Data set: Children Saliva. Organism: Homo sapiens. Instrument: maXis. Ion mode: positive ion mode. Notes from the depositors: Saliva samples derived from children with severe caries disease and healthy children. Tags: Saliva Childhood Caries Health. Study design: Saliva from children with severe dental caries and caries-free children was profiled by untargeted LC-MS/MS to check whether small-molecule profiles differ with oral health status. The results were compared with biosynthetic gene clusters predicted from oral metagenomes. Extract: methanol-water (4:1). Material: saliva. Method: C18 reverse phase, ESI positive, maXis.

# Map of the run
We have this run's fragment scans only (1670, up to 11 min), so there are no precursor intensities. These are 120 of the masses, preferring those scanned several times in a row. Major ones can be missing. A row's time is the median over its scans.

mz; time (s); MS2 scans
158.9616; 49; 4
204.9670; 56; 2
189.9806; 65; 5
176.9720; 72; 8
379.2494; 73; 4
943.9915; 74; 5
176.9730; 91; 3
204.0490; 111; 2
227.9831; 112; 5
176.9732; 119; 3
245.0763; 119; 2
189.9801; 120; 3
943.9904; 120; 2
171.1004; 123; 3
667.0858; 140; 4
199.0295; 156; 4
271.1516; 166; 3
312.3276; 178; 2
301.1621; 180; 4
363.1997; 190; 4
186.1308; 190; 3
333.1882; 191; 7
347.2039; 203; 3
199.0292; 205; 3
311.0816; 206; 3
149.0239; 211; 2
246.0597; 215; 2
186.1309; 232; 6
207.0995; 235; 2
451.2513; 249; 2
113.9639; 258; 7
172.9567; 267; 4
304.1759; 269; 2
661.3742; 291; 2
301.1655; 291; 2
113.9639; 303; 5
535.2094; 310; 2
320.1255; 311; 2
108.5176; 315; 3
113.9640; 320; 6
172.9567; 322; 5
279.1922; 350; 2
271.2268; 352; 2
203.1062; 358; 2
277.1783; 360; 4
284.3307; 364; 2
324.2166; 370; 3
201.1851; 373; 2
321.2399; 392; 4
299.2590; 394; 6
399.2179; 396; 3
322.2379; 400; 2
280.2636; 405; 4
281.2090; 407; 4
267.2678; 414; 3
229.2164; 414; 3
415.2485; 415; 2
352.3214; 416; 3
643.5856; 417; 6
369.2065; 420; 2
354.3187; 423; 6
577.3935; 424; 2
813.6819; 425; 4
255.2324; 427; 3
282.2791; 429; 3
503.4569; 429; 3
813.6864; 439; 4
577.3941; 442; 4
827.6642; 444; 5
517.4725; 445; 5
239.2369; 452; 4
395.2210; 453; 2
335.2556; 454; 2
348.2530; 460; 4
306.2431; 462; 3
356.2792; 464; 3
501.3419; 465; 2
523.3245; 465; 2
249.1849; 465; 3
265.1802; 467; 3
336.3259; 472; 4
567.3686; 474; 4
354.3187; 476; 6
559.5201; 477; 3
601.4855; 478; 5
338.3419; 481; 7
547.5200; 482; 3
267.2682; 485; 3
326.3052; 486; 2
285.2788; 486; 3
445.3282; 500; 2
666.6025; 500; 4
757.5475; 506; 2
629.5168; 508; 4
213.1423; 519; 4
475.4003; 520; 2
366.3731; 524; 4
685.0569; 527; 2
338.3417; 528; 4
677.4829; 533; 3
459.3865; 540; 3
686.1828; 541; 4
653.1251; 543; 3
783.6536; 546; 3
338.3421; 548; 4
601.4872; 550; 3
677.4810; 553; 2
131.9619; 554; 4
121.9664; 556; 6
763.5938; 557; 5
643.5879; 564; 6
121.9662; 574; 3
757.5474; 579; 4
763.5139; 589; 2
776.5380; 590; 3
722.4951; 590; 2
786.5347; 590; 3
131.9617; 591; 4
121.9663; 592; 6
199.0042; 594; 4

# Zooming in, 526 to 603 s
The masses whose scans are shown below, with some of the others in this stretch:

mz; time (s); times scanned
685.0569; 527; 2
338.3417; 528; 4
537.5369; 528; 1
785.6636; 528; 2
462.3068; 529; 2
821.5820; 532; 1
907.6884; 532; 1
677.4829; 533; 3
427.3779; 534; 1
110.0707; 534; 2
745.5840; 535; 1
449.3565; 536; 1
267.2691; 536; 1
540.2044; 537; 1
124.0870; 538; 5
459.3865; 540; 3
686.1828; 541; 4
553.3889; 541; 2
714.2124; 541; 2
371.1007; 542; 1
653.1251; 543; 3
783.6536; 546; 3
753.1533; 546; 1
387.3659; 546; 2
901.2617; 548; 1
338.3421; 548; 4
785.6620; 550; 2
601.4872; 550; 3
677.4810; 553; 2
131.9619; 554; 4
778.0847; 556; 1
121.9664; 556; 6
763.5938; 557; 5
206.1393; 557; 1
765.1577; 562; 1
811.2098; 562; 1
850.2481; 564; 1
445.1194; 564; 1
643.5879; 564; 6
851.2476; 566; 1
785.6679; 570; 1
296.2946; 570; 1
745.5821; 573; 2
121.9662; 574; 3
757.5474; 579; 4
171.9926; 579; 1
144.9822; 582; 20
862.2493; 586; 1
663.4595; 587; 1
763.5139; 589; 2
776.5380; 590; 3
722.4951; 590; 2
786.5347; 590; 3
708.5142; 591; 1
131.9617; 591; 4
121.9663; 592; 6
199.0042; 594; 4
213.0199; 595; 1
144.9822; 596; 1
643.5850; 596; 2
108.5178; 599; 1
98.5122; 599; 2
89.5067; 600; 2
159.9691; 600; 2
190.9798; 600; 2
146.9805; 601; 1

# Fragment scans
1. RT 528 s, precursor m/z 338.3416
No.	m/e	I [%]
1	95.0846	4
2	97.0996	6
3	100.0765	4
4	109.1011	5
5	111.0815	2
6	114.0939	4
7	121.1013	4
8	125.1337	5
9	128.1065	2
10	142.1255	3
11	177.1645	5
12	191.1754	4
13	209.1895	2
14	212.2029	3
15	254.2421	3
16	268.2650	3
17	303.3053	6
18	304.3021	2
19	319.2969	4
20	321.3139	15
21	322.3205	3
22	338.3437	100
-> Mass differences fit NH3 to 321.3139, H2O + NH3 to 303.3053. A weak lead: FA 22:1 amide, C22H43NO, [M+H]+. (p = 0.60)

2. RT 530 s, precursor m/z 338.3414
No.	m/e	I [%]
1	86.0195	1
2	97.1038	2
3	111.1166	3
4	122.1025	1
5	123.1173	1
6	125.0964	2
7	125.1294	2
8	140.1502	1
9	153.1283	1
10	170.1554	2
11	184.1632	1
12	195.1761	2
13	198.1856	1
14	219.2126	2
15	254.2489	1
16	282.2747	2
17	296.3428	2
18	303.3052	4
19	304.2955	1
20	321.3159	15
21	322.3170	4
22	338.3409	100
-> The ion is C22H44NO+. (p = 0.99)

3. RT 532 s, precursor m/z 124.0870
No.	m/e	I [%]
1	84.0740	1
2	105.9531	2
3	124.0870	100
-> Ion formula probably C6H10N3+. This scan alone may not settle the call.

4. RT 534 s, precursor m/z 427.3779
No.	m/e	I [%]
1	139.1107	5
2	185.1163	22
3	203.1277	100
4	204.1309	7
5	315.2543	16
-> The ion is C26H51O4+. (p = 0.97) Class: Fatty Acyls.

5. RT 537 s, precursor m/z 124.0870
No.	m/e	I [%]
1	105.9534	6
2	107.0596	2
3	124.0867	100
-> Mass differences fit NH3 to 107.0596. The ion is C6H10N3+. This scan alone may not settle the call.

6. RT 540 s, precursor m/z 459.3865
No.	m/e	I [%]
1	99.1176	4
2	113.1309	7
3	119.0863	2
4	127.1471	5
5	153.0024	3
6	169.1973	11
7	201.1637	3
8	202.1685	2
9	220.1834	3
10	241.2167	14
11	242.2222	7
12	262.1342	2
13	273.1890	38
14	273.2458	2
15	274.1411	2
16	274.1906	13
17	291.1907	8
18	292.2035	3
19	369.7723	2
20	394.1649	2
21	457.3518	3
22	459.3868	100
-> Low-mass fragments fit 127.1471 C9H19+, 99.1176 C7H15+.

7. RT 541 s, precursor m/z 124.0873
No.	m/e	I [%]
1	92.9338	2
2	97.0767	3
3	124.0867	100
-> Mass differences fit HCN to 97.0767. Likely formula C6H9N3 ([M+H]+, ion C6H10N3+). This scan alone may not settle the call. (p = 0.83).
Chance of each structure for C6H9N3 [M+H]+: 3,3'-Iminobispropanenitrile, N#CCCNCCC#N (21%); 2,5-dimethylpyrimidin-4-amine, Cc1ncc(C)c(N)n1 (6%); 2-piperazin-2-ylideneacetonitrile, N#CC=C1CNCCN1 (3%); none of these (70%)

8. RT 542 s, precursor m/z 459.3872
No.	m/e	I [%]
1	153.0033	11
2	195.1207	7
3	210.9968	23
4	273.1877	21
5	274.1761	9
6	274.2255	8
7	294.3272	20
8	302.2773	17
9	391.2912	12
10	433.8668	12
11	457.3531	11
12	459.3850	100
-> Ion formula probably C27H55O3S+. This scan alone may not settle the call.

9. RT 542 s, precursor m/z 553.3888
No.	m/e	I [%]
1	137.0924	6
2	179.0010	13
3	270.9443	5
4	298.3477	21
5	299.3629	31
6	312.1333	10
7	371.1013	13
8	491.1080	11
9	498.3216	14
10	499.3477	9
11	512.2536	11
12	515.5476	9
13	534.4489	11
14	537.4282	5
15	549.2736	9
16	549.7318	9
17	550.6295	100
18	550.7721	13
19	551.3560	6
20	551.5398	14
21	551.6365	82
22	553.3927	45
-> Ion formula probably C33H54NaO5+. This scan alone may not settle the call. Some main peaks are unassigned, so the spectrum may be mixed.

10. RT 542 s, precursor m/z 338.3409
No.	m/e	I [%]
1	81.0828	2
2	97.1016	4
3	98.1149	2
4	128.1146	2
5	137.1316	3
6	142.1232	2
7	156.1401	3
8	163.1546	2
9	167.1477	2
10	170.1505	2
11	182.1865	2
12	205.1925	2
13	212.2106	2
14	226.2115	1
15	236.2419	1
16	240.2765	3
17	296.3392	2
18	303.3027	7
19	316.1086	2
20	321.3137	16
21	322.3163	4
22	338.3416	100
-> Mass differences fit NH3 to 321.3137, H2O + NH3 to 303.3027. Probably FA 22:1 amide, C22H43NO, as [M+H]+. (p = 0.90)

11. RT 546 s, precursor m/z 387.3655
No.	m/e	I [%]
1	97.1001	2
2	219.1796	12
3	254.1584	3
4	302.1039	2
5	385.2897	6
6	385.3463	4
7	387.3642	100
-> Ion formula probably C27H47O+. This scan alone may not settle the call.

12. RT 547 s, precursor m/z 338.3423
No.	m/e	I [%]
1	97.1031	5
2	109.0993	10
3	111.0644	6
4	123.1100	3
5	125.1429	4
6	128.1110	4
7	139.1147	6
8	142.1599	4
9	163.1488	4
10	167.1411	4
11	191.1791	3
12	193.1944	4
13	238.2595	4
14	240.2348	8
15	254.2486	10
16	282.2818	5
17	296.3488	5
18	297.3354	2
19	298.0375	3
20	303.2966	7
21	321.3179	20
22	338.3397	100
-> Peaks explained: 254.2486 C16H32NO+, 193.1944 C14H25+, 163.1488 C12H19+. Likely formula C22H43NO ([M+H]+, ion C22H44NO+).

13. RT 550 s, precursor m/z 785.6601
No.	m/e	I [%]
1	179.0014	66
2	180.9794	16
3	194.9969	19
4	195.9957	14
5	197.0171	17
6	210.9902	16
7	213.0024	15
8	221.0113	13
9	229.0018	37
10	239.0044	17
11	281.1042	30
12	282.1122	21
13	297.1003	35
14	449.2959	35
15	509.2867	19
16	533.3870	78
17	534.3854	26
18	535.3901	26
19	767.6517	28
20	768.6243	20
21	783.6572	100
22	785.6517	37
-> Mass differences fit H2O to 767.6517. Ion formula probably C50H89O6+. This scan alone may not settle the call. Some main peaks are unassigned, so the spectrum may be mixed.

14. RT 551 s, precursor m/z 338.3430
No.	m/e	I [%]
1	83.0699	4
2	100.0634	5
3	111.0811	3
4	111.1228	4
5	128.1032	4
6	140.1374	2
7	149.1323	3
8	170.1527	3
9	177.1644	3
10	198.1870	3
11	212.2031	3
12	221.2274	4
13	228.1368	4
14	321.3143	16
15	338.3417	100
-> Mass differences fit NH3 to 321.3143. Likely formula C22H43NO ([M+H]+, ion C22H44NO+). (p = 0.81)

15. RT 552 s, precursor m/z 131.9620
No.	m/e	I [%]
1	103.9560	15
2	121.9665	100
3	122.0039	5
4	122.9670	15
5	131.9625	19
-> Likely inorganic or metal-containing ion. (p = 0.80)

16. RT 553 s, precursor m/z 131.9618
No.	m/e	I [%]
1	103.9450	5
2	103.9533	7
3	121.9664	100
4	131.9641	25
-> Likely inorganic or metal-containing ion. (p = 0.80)

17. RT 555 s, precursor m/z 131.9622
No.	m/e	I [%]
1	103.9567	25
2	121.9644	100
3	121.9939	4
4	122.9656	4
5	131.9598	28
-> Likely inorganic or metal-containing ion. (p = 0.80)

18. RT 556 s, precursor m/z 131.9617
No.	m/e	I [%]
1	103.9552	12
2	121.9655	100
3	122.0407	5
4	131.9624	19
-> Likely inorganic or metal-containing ion. This scan alone may not settle the call. (p = 0.76)

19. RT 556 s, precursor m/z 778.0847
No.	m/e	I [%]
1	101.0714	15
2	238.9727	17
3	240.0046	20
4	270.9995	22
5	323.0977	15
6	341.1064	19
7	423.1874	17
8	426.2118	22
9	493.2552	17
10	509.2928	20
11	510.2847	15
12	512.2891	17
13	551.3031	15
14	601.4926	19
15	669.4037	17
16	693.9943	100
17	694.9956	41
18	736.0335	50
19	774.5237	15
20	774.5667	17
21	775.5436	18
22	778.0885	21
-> Mass differences fit C3H6 to 736.0335. Low-mass fragments fit 101.0714 C4H9N2O+.

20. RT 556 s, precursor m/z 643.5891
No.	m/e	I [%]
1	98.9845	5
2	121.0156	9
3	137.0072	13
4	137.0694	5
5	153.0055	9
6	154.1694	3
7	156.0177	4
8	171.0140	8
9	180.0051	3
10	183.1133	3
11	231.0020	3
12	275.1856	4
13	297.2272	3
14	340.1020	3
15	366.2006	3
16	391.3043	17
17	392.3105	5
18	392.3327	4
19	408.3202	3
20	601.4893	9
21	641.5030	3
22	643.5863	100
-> Unknown.

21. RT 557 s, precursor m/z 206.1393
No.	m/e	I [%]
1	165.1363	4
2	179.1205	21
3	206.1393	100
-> The ion is C9H20NO4+. This scan alone may not settle the call.

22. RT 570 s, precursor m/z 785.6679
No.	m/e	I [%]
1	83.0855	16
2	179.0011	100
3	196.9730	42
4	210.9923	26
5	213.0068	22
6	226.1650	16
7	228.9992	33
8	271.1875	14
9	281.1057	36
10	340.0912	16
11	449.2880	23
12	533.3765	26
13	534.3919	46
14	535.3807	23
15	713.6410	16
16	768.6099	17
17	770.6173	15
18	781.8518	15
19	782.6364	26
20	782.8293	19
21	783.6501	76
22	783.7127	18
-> Ion formula probably C50H89O6+. This scan alone may not settle the call. Some main peaks are unassigned, so the spectrum may be mixed.

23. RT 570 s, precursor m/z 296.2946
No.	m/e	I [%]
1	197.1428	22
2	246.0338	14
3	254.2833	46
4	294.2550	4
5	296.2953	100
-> The ion is C19H38NO+. (p = 0.90)

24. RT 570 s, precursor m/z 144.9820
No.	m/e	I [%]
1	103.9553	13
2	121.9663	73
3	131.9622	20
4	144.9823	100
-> Likely inorganic or metal-containing ion. (p = 0.80)

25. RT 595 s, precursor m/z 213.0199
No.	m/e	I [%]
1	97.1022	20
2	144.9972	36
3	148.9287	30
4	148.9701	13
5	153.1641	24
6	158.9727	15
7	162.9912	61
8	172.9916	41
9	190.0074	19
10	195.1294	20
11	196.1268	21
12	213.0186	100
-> Unassigned.

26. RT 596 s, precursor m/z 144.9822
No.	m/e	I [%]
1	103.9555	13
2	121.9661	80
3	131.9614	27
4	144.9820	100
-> Ion formula probably C2H7ClO3P+. This scan alone may not settle the call. Some main peaks are unassigned, so the spectrum may be mixed.

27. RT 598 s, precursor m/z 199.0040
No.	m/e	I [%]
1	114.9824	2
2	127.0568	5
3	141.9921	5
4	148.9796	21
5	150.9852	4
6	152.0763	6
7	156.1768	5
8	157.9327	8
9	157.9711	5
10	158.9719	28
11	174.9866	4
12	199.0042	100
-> Likely inorganic or metal-containing ion. This scan alone may not settle the call. (p = 0.78)

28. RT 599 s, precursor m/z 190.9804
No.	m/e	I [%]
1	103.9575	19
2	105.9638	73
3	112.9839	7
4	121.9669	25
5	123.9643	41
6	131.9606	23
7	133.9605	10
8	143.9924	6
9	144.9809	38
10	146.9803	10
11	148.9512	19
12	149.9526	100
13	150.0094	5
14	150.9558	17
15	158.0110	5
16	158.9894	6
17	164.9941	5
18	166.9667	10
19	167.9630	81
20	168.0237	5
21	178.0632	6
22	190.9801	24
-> Likely inorganic or metal-containing ion. (p = 0.80)

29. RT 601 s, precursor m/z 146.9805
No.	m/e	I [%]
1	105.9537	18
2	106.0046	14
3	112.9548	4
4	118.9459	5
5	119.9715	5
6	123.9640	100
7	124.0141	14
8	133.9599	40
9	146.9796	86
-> Likely inorganic or metal-containing ion. (p = 0.80)

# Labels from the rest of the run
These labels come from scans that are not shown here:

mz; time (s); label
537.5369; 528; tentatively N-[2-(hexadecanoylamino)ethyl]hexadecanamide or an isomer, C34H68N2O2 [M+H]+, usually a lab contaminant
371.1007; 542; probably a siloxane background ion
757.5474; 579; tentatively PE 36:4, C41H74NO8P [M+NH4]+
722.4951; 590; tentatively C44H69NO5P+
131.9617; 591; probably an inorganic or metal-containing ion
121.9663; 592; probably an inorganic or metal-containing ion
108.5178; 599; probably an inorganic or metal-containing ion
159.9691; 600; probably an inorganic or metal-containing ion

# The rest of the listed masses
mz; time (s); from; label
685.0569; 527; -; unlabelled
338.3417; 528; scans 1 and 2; tentatively FA 22:1 amide, C22H43NO [M+H]+, usually a lab contaminant
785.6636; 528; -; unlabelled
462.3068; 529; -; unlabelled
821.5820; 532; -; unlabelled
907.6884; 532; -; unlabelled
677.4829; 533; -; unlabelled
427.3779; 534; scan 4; C26H51O4+
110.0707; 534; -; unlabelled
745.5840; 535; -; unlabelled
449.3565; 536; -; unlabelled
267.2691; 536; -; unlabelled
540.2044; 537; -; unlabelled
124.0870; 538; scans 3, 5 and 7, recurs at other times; probably C6H9N3 [M+H]+ (perhaps background, or a peak's tail)
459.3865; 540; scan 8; tentatively C27H55O3S+
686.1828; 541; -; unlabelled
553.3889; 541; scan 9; tentatively C33H54NaO5+ (the spectrum may be mixed)
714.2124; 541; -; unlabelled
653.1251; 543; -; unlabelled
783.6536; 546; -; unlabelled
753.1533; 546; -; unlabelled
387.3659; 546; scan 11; tentatively C27H47O+
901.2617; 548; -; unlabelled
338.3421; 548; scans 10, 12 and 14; likely FA 22:1 amide, C22H43NO [M+H]+, usually a lab contaminant
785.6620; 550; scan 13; tentatively C50H89O6+ (the spectrum may be mixed)
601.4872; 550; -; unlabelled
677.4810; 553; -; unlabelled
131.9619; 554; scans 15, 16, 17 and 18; probably an inorganic or metal-containing ion
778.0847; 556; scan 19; unlabelled
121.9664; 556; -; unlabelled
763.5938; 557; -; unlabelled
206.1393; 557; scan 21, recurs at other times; probably C9H20NO4+ (perhaps background, or a peak's tail)
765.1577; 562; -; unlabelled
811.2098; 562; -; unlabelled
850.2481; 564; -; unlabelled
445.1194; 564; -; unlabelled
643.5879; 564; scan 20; unlabelled
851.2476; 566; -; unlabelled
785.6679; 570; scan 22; tentatively C50H89O6+ (the spectrum may be mixed)
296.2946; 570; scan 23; C19H38NO+
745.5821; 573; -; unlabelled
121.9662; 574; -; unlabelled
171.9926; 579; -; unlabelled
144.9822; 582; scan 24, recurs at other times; probably an inorganic or metal-containing ion (perhaps background, or a peak's tail)
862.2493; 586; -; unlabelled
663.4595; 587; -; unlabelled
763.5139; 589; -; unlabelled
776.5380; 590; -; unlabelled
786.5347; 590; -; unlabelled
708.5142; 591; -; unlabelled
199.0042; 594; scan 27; probably an inorganic or metal-containing ion
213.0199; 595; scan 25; unlabelled
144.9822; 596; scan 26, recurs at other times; tentatively C2H7ClO3P+ (the spectrum may be mixed) (perhaps background, or a peak's tail)
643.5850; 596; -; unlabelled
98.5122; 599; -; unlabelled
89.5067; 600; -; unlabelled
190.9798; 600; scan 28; probably an inorganic or metal-containing ion
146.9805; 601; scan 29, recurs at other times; probably an inorganic or metal-containing ion (perhaps background, or a peak's tail)